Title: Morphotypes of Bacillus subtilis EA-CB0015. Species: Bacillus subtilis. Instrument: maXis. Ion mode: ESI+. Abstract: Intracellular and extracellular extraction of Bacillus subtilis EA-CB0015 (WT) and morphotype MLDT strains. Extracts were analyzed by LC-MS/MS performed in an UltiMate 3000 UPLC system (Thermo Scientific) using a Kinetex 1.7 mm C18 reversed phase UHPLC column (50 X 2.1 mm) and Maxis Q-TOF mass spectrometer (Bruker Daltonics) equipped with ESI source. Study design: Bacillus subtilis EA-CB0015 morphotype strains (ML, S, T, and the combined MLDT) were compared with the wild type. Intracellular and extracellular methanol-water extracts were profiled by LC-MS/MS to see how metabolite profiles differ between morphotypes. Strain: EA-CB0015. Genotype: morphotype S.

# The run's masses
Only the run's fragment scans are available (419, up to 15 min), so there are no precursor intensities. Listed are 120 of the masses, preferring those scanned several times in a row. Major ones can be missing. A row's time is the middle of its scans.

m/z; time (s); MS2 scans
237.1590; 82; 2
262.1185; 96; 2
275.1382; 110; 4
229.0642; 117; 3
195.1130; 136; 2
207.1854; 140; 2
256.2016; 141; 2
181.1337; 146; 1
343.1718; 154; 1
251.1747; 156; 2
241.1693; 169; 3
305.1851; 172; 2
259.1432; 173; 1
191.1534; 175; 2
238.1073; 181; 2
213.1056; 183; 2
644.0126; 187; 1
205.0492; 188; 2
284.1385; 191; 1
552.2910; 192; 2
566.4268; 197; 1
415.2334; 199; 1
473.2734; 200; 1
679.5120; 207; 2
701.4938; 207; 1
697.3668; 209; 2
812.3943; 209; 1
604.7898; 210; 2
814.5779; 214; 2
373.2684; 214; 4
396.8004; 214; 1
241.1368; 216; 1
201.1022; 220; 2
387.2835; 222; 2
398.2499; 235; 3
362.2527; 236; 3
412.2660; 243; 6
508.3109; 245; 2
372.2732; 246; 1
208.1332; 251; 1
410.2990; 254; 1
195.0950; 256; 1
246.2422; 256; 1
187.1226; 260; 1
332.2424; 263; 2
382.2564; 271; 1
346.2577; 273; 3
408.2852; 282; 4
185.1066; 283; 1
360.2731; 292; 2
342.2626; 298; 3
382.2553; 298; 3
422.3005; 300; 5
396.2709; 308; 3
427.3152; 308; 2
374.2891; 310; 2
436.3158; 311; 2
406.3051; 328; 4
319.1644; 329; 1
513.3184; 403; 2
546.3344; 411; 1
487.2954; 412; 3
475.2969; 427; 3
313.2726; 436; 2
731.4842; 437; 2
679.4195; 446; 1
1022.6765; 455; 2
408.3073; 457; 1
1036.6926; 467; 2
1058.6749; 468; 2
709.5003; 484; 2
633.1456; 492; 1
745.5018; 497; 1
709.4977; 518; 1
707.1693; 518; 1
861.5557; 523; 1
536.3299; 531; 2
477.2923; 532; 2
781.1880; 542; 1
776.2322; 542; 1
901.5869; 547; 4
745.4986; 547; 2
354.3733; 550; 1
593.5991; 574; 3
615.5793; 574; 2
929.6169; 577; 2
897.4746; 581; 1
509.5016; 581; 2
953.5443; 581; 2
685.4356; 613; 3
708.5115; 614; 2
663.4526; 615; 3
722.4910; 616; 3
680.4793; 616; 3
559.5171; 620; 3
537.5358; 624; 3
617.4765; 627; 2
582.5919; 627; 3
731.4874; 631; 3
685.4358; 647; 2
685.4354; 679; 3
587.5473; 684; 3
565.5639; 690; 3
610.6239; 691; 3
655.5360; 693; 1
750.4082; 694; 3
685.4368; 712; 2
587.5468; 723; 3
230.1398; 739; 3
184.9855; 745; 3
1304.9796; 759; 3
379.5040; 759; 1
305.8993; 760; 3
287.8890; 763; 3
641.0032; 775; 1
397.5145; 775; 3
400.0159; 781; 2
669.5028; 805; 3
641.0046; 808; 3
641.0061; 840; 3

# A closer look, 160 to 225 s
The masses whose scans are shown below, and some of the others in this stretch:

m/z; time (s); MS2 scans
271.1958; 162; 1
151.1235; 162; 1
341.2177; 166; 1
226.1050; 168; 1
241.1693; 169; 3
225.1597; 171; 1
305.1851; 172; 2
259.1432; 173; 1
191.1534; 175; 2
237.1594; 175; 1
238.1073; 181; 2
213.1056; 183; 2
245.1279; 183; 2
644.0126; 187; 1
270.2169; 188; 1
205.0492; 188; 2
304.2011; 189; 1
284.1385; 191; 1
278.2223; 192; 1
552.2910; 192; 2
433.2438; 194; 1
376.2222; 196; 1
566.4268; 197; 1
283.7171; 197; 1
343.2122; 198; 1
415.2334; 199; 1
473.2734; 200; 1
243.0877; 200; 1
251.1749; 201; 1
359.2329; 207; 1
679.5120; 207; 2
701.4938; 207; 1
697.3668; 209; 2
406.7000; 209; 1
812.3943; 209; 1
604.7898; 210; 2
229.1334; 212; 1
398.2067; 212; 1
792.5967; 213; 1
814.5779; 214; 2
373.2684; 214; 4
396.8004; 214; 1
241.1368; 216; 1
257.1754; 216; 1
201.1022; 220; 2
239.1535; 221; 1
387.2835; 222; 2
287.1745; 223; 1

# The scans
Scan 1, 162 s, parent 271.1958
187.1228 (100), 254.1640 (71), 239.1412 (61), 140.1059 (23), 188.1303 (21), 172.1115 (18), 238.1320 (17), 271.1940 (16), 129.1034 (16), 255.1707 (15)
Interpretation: No confident formula. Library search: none.

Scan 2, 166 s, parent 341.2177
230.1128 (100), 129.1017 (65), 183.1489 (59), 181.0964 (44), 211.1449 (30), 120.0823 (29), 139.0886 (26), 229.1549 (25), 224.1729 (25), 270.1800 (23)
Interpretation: Ranked ion formulas (unconfirmed): C16H29N4O4+ 0.16. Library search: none.

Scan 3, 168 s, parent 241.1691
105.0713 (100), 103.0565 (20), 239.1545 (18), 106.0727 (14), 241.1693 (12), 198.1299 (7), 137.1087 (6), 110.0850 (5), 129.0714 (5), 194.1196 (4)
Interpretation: Likely formula C16H20N2 ([M+H]+, ion C16H21N2+). Confidence 0.72.
Possible structures for C16H20N2 [M+H]+ (probability): 1,2-bis(2-phenylethyl)hydrazine, c1ccc(CCNNCCc2ccccc2)cc1 10%; not listed 90%
Assigned peaks: 241.1693 = C16H21N2+ (precursor); 198.1299 = C14H16N+ (loss of C2H5N); 137.1087 = C8H13N2+; 129.0714 = C10H9+; 105.0713 = C8H9+

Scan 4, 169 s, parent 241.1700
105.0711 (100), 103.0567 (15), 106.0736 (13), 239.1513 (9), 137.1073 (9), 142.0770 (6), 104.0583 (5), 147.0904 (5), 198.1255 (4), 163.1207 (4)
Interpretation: Likely formula C16H20N2 ([M+H]+, ion C16H21N2+). This scan alone may not settle the call. Confidence 0.78.
Assigned peaks: 137.1073 = C8H13N2+; 105.0711 = C8H9+

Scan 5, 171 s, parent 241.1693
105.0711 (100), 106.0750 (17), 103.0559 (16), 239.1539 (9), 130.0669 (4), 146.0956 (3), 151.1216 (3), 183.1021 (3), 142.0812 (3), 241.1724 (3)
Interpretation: Likely formula C16H20N2 ([M+H]+, ion C16H21N2+). This scan alone may not settle the call. Confidence 0.78.
Assigned peaks: 241.1724 = C16H21N2+ (precursor); 130.0669 = C9H8N+; 105.0711 = C8H9+; 103.0559 = C8H7+

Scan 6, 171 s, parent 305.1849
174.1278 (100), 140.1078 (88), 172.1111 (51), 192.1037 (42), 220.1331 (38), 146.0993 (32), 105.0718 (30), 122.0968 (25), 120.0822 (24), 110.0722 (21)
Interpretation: Small ions: 122.0968 C8H12N+, 120.0822 C8H10N+. Ranked ion formulas (unconfirmed): C17H25N2O3+ 0.40. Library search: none.

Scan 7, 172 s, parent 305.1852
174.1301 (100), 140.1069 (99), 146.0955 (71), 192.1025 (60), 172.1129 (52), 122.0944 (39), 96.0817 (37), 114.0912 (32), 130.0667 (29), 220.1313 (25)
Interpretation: Small ions: 172.1129 C12H14N+, 96.0817 C6H10N+. No confident formula. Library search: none.

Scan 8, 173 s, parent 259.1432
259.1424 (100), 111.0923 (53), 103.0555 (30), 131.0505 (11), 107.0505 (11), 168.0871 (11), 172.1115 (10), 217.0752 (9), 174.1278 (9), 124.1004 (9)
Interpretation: Likely formula C15H18N2O2 ([M+H]+, ion C15H19N2O2+). This scan alone may not settle the call. Confidence 0.76.
Assigned peaks: 259.1424 = C15H19N2O2+ (precursor); 174.1278 = C12H16N+ (loss of C3H3NO2); 172.1115 = C12H14N+ (loss of C3H5NO2); 131.0505 = C9H7O+; 111.0923 = C6H11N2+; 107.0505 = C7H7O+; 103.0555 = C8H7+

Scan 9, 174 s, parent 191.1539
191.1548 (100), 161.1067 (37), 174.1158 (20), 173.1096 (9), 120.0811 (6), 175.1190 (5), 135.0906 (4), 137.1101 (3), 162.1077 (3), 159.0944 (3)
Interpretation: Ion formula C12H19N2+; adduct and structure open. Confidence 0.99.
Assigned peaks: 191.1548 = C12H19N2+ (precursor); 161.1067 = C10H13N2+ (loss of C2H6); 135.0906 = C8H11N2+ (loss of C4H8); 120.0811 = C8H10N+ (loss of C4H9N)

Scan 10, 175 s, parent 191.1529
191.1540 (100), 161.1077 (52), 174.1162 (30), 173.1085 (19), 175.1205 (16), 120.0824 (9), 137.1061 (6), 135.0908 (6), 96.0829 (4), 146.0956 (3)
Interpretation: Ion formula C12H19N2+; adduct and structure open.

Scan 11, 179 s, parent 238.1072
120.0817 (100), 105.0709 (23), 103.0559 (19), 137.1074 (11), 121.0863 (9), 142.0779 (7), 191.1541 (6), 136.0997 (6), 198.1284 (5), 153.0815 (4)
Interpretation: Likely formula C12H15NO4 ([M+H]+, ion C12H16NO4+). Confidence 0.86. Class: Carboxylic acids and derivatives.
Assigned peaks: 120.0817 = C8H10N+; 105.0709 = C8H9+; 103.0559 = C8H7+

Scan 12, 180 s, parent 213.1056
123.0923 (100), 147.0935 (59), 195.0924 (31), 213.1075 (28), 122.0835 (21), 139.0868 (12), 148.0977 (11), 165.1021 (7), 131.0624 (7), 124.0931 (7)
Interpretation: Likely formula C10H16N2OS ([M+H]+, ion C10H17N2OS+). Confidence 0.91. Class: Diazines. This scan alone may not settle the call.
Assigned peaks: 213.1075 = C10H17N2OS+ (precursor); 165.1021 = C9H13N2O+ (loss of CH4S); 147.0935 = C9H11N2+; 139.0868 = C7H11N2O+ (loss of C3H6S); 123.0923 = C7H11N2+ (loss of C3H6OS)

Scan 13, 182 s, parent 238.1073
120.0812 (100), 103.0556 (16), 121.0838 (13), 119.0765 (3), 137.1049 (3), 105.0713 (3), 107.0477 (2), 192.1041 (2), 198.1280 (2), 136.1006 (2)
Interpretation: C12H15NO4, seen as [M+H]+; assigned to N-lactoyl-phenylalanine, CC(O)C(=O)NC(Cc1ccccc1)C(=O)O. Confidence 0.91. Class: Carboxylic acids and derivatives.
Possible structures for C12H15NO4 [M+H]+ (probability): N-lactoyl-phenylalanine, CC(O)C(=O)NC(Cc1ccccc1)C(=O)O 91%; not listed 9%
Assigned peaks: 120.0812 = C8H10N+ phenylalanine immonium; 103.0556 = C8H7+

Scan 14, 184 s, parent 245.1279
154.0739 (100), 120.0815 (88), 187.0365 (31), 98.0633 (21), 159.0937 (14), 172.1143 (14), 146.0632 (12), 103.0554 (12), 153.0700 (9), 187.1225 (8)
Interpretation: Likely formula C14H16N2O2 ([M+H]+, ion C14H17N2O2+). Confidence 0.83. Class: Carboxylic acids and derivatives.
Possible structures for C14H16N2O2 [M+H]+ (probability): cyclo(L-Phe-D-Pro), O=C1NC(Cc2ccccc2)C(=O)N2CCCC12 25%; not listed 75%
Assigned peaks: 187.1225 = C12H15N2+ (loss of C2H2O2); 153.0700 = C12H9+ (loss of C2H8N2O2); 120.0815 = C8H10N+; 103.0554 = C8H7+

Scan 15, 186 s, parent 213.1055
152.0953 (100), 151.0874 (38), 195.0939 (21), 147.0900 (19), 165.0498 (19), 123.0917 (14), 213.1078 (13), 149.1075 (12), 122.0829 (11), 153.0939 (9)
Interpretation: Likely formula C10H16N2OS ([M+H]+, ion C10H17N2OS+). Confidence 0.94. Class: Diazines.
Assigned peaks: 213.1078 = C10H17N2OS+ (precursor); 195.0939 = C10H15N2S+ (loss of H2O); 165.0498 = C8H9N2S+; 151.0874 = C8H11N2O+ (loss of C2H6S); 149.1075 = C9H13N2+ (loss of CH4OS); 123.0917 = C7H11N2+ (loss of C3H6OS)

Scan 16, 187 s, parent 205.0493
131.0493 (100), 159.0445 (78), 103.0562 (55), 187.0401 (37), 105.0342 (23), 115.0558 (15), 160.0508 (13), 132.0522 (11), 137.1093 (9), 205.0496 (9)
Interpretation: Likely formula C11H8O4 ([M+H]+, ion C11H9O4+). This scan alone may not settle the call. Confidence 0.84.
Assigned peaks: 205.0496 = C11H9O4+ (precursor); 187.0401 = C11H7O3+ (loss of H2O); 159.0445 = C10H7O2+ (loss of CH2O2); 131.0493 = C9H7O+ (loss of C2H2O3); 115.0558 = C9H7+ (loss of C2H2O4); 105.0342 = C7H5O+

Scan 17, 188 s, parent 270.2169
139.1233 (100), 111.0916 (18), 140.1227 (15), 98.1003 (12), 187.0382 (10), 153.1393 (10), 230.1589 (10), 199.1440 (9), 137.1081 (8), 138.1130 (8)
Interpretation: Small ions: 153.1393 C9H17N2+, 139.1233 C8H15N2+, 137.1081 C8H13N2+. Ranked ion formulas (unconfirmed): C14H28N3O2+ 0.17. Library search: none.

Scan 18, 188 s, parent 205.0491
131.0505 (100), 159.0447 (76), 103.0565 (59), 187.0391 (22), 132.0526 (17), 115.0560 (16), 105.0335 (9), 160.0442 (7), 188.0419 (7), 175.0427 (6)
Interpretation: Likely formula C11H8O4 ([M+H]+, ion C11H9O4+). This scan alone may not settle the call. Confidence 0.90.
Assigned peaks: 187.0391 = C11H7O3+ (loss of H2O); 159.0447 = C10H7O2+ (loss of CH2O2); 131.0505 = C9H7O+ (loss of C2H2O3); 105.0335 = C7H5O+

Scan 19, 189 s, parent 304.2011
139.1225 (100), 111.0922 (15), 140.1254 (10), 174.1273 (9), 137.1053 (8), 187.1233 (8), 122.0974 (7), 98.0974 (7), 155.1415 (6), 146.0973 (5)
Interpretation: Likely formula C17H25N3O2 ([M+H]+, ion C17H26N3O2+). Confidence 0.83.
Assigned peaks: 187.1233 = C12H15N2+; 174.1273 = C12H16N+; 146.0973 = C10H12N+; 139.1225 = C8H15N2+; 122.0974 = C8H12N+; 111.0922 = C6H11N2+; 98.0974 = C6H12N+

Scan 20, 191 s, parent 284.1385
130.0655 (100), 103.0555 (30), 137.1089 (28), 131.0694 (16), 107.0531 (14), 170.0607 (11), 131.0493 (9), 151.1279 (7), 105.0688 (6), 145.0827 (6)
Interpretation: Likely cyclo(L-Trp-L-Pro), O=C1NC(Cc2c[nH]c3ccccc23)C(=O)N2CCCC12 or a close isomer (C16H17N3O2, [M+H]+). Confidence 0.76.
Assigned peaks: 170.0607 = C11H8NO+; 137.1089 = C8H13N2+; 131.0493 = C9H7O+; 130.0655 = C9H8N+; 105.0688 = C8H9+; 103.0555 = C8H7+

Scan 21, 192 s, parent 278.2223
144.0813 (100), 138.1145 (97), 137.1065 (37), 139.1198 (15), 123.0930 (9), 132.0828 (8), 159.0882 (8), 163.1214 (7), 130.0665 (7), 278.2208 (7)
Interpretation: Small ions: 123.0930 C7H11N2+. Ranked ion formulas (unconfirmed): C16H28N3O+ 0.30. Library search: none.

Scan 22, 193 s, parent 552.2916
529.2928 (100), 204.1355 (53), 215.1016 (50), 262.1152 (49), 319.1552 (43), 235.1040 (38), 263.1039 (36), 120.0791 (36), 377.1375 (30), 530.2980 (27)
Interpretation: No confident formula. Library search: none.

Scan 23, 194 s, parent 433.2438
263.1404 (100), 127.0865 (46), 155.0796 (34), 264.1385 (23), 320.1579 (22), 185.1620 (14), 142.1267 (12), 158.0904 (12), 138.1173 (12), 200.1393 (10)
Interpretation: Ion formula probably C22H33N4O5+. Confidence 0.60.
Possible structures for C22H32N4O5 [M+H]+ (probability): CC(N)C(=O)NC(C(=O)N1CCCC1C(=O)NC(Cc1ccccc1)C(=O)O)C(C)C 20%; CCC(C)C(N)C(=O)NCC(=O)N1CCCC1C(=O)NC(Cc1ccccc1)C(=O)O (in silico) 3%; CC(C)CC(N)C(=O)NCC(=O)N1CCCC1C(=O)NC(Cc1ccccc1)C(=O)O (in silico) 3%; not listed 74%
Assigned peaks: 263.1404 = C14H19N2O3+; 200.1393 = C9H18N3O2+; 127.0865 = C6H11N2O+

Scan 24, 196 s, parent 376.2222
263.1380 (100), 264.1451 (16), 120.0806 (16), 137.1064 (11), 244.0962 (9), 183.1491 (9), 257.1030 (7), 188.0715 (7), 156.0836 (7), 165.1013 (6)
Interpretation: Ion formula probably C20H30N3O4+. Confidence 0.58.
Possible structures for C20H29N3O4 [M+H]+ (probability): Ile-Pro-Phe, CCC(C)C(N)C(=O)N1CCCC1C(=O)NC(Cc1ccccc1)C(=O)O 29%; Leu-Pro-Phe, CC(C)CC(N)C(=O)N1CCCC1C(=O)NC(Cc1ccccc1)C(=O)O 16%; not listed 55%
Assigned peaks: 263.1380 = C14H19N2O3+; 244.0962 = C14H14NO3+; 188.0715 = C11H10NO2+; 183.1491 = C10H19N2O+; 165.1013 = C9H13N2O+; 137.1064 = C8H13N2+; 120.0806 = C8H10N+

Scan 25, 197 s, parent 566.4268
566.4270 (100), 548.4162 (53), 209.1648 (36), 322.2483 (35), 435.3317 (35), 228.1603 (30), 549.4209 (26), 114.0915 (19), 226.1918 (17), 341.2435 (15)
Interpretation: [M+H]+ of C30H55N5O5; best candidate, uncertain: O=C1CCCCCNC(=O)CCCCCNC(=O)CCCCCNC(=O)CCCCCNC(=O)CCCCCN1. Confidence 0.56.
Possible structures for C30H55N5O5 [M+H]+ (probability): O=C1CCCCCNC(=O)CCCCCNC(=O)CCCCCNC(=O)CCCCCNC(=O)CCCCCN1 56%; not listed 44%
Assigned peaks: 566.4270 = C30H56N5O5+ (precursor); 548.4162 = C30H54N5O4+ (loss of H2O); 435.3317 = C24H43N4O3+; 341.2435 = C18H33N2O4+; 228.1603 = C12H22NO3+; 226.1918 = C12H24N3O+; 209.1648 = C12H21N2O+; 114.0915 = C6H12NO+

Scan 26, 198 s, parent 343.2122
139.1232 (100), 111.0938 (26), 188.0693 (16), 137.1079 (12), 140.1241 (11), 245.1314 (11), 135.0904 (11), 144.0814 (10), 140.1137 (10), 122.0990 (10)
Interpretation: Small ions: 144.0814 C10H10N+, 139.1232 C8H15N2+, 137.1079 C8H13N2+. No confident formula. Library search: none.

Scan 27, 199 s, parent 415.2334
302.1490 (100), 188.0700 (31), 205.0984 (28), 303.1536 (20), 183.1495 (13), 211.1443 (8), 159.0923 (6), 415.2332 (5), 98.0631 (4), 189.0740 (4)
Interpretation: [M+H]+ of C22H30N4O4; a weak lead is CCC(C)C(N)C(=O)N1CCCC1C(=O)NC(Cc1c[nH]c2ccccc12)C(=O)O or something close to it. Confidence 0.52. Class: Carboxylic acids and derivatives.
Possible structures for C22H30N4O4 [M+H]+ (probability): CCC(C)C(N)C(=O)N1CCCC1C(=O)NC(Cc1c[nH]c2ccccc12)C(=O)O 24%; CC(C)CC(N)C(=O)N1CCCC1C(=O)NC(Cc1c[nH]c2ccccc12)C(=O)O 16%; not listed 60%
Assigned peaks: 415.2332 = C22H31N4O4+ (precursor); 302.1490 = C16H20N3O3+; 211.1443 = C11H19N2O2+; 205.0984 = C11H13N2O2+; 183.1495 = C10H19N2O+; 159.0923 = C10H11N2+

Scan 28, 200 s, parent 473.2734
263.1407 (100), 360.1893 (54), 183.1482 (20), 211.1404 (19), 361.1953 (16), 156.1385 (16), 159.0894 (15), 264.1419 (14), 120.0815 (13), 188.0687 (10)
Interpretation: Likely formula C25H36N4O5 ([M+H]+, ion C25H37N4O5+). Confidence 0.91. Class: Polypeptides. This scan alone may not settle the call.
Possible structures for C25H36N4O5 [M+H]+ (probability): CCC(C)C(N)C(=O)N1CCCC1C(=O)N1CCCC1C(=O)NC(Cc1ccccc1)C(=O)O (in silico) 6%; CC(C)CC(N)C(=O)N1CCCC1C(=O)N1CCCC1C(=O)NC(Cc1ccccc1)C(=O)O (in silico) 5%; not listed 89%
Assigned peaks: 263.1407 = C14H19N2O3+; 211.1404 = C6H19N4O4+; 183.1482 = C10H19N2O+; 156.1385 = C9H18NO+; 120.0815 = C8H10N+

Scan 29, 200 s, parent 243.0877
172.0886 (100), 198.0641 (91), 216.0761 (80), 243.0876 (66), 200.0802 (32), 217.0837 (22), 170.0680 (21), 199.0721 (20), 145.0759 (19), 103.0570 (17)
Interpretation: [M+H]+ of C12H10N4O2, probably lumichrome, Cc1cc2nc3[nH]c(=O)[nH]c(=O)c3nc2cc1C. Confidence 0.80. Class: Pteridines and derivatives.
Possible structures for C12H10N4O2 [M+H]+ (probability): lumichrome, Cc1cc2nc3[nH]c(=O)[nH]c(=O)c3nc2cc1C 80%; not listed 20%
Assigned peaks: 243.0876 = C12H11N4O2+ (precursor); 216.0761 = C11H10N3O2+ (loss of HCN); 172.0886 = C10H10N3+ (loss of C2HNO2); 145.0759 = C9H9N2+ (loss of C3H2N2O2)

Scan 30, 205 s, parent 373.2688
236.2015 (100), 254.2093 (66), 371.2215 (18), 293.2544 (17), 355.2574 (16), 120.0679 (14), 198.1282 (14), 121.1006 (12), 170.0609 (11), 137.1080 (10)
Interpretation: Ion formula probably C19H37N2O5+. This scan alone may not settle the call. Confidence 0.66.
Possible structures for C19H36N2O5 [M+H]+ (probability): Lipoxamycin, CC(C)CCCC(=O)CCCCCCC(=O)CCN(O)C(=O)C(N)CO 24%; CCCCCCCCCCCCCC(=O)NCC(=O)NC(CO)C(=O)O 9%; 2-amino-N-(3,10-dioxohexadecyl)-N,3-dihydroxypropanamide, CCCCCCC(=O)CCCCCCC(=O)CCN(O)C(=O)C(N)CO 3%; not listed 64%
Assigned peaks: 355.2574 = C19H35N2O4+ (loss of H2O); 236.2015 = C15H26NO+; 198.1282 = C14H16N+; 170.0609 = C11H8NO+; 137.1080 = C8H13N2+; 121.1006 = C9H13+

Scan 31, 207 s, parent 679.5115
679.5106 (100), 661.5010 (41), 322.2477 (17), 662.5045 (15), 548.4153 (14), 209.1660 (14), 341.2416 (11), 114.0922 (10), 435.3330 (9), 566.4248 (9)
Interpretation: Ion formula probably C36H67N6O6+. Confidence 0.81.
Assigned peaks: 679.5106 = C36H67N6O6+ (precursor); 661.5010 = C36H65N6O5+ (loss of H2O); 566.4248 = C30H56N5O5+; 548.4153 = C30H54N5O4+; 209.1660 = C12H21N2O+; 114.0922 = C6H12NO+

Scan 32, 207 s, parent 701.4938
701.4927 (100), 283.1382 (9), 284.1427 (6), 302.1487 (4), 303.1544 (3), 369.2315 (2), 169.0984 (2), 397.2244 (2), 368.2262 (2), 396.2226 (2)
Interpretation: [M+Na]+ of C36H66N6O6; best candidate, uncertain: O=C1CCCCCNC(=O)CCCCCNC(=O)CCCCCNC(=O)CCCCCNC(=O)CCCCCNC(=O)CCCCCN1. Another ion of the same compound would help confirm this. Confidence 0.55.
Assigned peaks: 701.4927 = C36H66N6NaO6+ (precursor); 397.2244 = C20H30N4NaO3+

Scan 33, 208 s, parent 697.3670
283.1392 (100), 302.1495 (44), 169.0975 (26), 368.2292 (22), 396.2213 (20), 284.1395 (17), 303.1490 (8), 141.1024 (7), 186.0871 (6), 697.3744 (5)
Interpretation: Likely formula C34H48N8O8 ([M+H]+, ion C34H49N8O8+). Confidence 0.98. Class: Polypeptides.
Possible structures for C34H48N8O8 [M+H]+ (probability): CCC(C)C(NC(=O)C(CC(N)=O)NC(=O)C(C)NC(=O)C1CCCN1)C(=O)N1CCCC1C(=O)NC(Cc1c[nH]c2ccccc12)C(=O)O (in silico) 17%; not listed 83%
Assigned peaks: 697.3744 = C34H49N8O8+ (precursor); 303.1490 = C20H19N2O+; 284.1395 = C16H18N3O2+; 186.0871 = C7H12N3O3+; 169.0975 = C8H13N2O2+; 141.1024 = C7H13N2O+

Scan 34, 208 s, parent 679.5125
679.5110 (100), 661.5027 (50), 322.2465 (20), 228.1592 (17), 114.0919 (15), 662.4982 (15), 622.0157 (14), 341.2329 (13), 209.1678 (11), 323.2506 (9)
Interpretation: Comes out with scan 32, and the two masses fit one molecule, C36H66N6O6, as [M+Na]+ there and [M+H]+ here. That would make the ion C36H67N6O6+.
Assigned peaks: 679.5110 = C36H67N6O6+ (precursor); 661.5027 = C36H65N6O5+ (loss of H2O); 322.2465 = C13H32N5O4+; 228.1592 = C12H22NO3+; 114.0919 = C6H12NO+

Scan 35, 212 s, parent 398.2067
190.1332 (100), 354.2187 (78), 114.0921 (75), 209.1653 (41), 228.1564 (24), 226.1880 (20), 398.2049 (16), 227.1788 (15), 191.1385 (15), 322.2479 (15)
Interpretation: Neutral losses: CO2 to 354.2187. No confident formula. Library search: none.

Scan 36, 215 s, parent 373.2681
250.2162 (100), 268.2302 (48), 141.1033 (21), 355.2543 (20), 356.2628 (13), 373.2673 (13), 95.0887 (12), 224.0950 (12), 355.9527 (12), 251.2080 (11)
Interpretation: Ion formula probably C19H37N2O5+. This scan alone may not settle the call. Confidence 0.69.
Possible structures for C19H36N2O5 [M+H]+ (probability): Lipoxamycin, CC(C)CCCC(=O)CCCCCCC(=O)CCN(O)C(=O)C(N)CO 24%; CCCCCCCCCCCCCC(=O)NCC(=O)NC(CO)C(=O)O 9%; 2-amino-N-(3,10-dioxohexadecyl)-N,3-dihydroxypropanamide, CCCCCCC(=O)CCCCCCC(=O)CCN(O)C(=O)C(N)CO 3%; not listed 64%
Assigned peaks: 373.2673 = C19H37N2O5+ (precursor); 268.2302 = C16H30NO2+; 250.2162 = C16H28NO+; 141.1033 = C7H13N2O+

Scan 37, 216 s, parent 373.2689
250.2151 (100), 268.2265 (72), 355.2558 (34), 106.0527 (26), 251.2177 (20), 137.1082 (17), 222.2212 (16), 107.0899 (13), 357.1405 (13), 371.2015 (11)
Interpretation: Ion formula probably C19H37N2O5+. This scan alone may not settle the call. Confidence 0.73.
Possible structures for C19H36N2O5 [M+H]+ (probability): Lipoxamycin, CC(C)CCCC(=O)CCCCCCC(=O)CCN(O)C(=O)C(N)CO 24%; CCCCCCCCCCCCCC(=O)NCC(=O)NC(CO)C(=O)O 9%; not listed 67%
Assigned peaks: 268.2265 = C16H30NO2+; 250.2151 = C16H28NO+; 222.2212 = C15H28N+; 137.1082 = C8H13N2+

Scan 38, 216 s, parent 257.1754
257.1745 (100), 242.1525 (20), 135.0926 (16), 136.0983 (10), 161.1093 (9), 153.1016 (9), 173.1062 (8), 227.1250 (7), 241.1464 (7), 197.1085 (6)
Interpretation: No confident formula. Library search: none.

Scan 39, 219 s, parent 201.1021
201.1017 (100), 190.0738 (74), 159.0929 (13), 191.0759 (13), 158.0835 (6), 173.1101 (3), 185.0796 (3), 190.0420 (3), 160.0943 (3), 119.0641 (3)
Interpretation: Ion formula probably C12H13N2O+.

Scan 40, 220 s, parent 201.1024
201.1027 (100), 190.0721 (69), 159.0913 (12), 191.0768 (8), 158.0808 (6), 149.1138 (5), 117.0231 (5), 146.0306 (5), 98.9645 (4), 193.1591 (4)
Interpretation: Ion formula probably C12H13N2O+.

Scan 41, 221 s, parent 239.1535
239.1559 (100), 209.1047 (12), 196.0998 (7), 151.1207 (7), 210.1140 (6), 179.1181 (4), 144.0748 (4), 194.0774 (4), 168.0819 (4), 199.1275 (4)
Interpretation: Ion formula probably C16H19N2+.

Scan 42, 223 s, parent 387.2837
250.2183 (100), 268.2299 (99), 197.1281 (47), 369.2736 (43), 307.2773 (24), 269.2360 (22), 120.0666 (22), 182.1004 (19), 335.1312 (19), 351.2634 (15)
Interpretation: Likely formula C20H38N2O5 ([M+H]+, ion C20H39N2O5+). This scan alone may not settle the call. Confidence 0.88.
Assigned peaks: 369.2736 = C20H37N2O4+ (loss of H2O); 351.2634 = C20H35N2O3+ (loss of 2 H2O); 307.2773 = C19H35N2O+ (loss of CH4O4); 268.2299 = C16H30NO2+; 250.2183 = C16H28NO+; 197.1281 = C10H17N2O2+; 120.0666 = C4H10NO3+

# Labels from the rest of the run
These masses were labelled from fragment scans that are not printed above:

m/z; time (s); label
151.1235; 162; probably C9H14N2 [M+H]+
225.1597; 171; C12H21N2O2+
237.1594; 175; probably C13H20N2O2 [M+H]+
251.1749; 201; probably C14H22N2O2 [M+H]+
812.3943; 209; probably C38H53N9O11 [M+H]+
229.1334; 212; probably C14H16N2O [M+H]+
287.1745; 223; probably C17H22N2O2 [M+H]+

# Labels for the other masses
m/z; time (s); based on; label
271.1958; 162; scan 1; not assigned
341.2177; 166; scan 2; not assigned
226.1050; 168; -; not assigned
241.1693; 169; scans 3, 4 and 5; probably C16H20N2 [M+H]+
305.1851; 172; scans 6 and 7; not assigned
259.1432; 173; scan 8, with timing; probably C15H18N2O2 [M+H]+, though it may just be [M+Na]+ of the molecule that gives 237.1594 (C13H20N2O2)
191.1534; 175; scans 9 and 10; C12H19N2+
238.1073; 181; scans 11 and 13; N-lactoyl-phenylalanine, C12H15NO4 [M+H]+
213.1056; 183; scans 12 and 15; probably C10H16N2OS [M+H]+
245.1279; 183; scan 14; probably C14H16N2O2 [M+H]+
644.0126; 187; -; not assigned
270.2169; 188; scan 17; not assigned
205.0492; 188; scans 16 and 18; probably C11H8O4 [M+H]+
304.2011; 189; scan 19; probably C17H25N3O2 [M+H]+
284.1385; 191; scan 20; likely cyclo(L-Trp-L-Pro) or an isomer, C16H17N3O2 [M+H]+
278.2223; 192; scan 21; not assigned
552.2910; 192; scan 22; not assigned
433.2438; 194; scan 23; tentatively C22H33N4O5+
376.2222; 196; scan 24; tentatively C20H30N3O4+
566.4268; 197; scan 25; tentatively O=C1CCCCCNC(=O)CCCCCNC(=O)CCCCCNC(=O)CCCCCNC(=O)CCCCCN1, C30H55N5O5 [M+H]+, usually a lab contaminant
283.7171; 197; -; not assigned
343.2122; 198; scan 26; not assigned
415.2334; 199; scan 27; tentatively CCC(C)C(N)C(=O)N1CCCC1C(=O)NC(Cc1c[nH]c2ccccc12)C(=O)O or an isomer, C22H30N4O4 [M+H]+
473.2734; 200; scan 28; probably C25H36N4O5 [M+H]+
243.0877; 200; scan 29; likely lumichrome, C12H10N4O2 [M+H]+
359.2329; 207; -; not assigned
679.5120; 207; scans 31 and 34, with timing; probably [M+H]+ of the molecule that gives 701.4938 (C36H66N6O6), usually a lab contaminant
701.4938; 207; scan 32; tentatively O=C1CCCCCNC(=O)CCCCCNC(=O)CCCCCNC(=O)CCCCCNC(=O)CCCCCNC(=O)CCCCCN1, C36H66N6O6 [M+Na]+, usually a lab contaminant
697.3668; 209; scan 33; probably C34H48N8O8 [M+H]+
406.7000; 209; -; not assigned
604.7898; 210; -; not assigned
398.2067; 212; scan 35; not assigned
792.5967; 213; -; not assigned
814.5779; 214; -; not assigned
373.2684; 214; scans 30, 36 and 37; tentatively C19H37N2O5+
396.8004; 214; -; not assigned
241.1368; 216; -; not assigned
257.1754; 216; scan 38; not assigned
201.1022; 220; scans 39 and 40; tentatively C12H13N2O+
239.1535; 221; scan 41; tentatively C16H19N2+
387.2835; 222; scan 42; probably C20H38N2O5 [M+H]+

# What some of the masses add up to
- At 207 s, 2 masses probably come from one molecule, tentatively O=C1CCCCCNC(=O)CCCCCNC(=O)CCCCCNC(=O)CCCCCNC(=O)CCCCCNC(=O)CCCCCN1 (C36H66N6O6), usually a lab contaminant: 701.4938 [M+Na]+ and 679.5120 [M+H]+.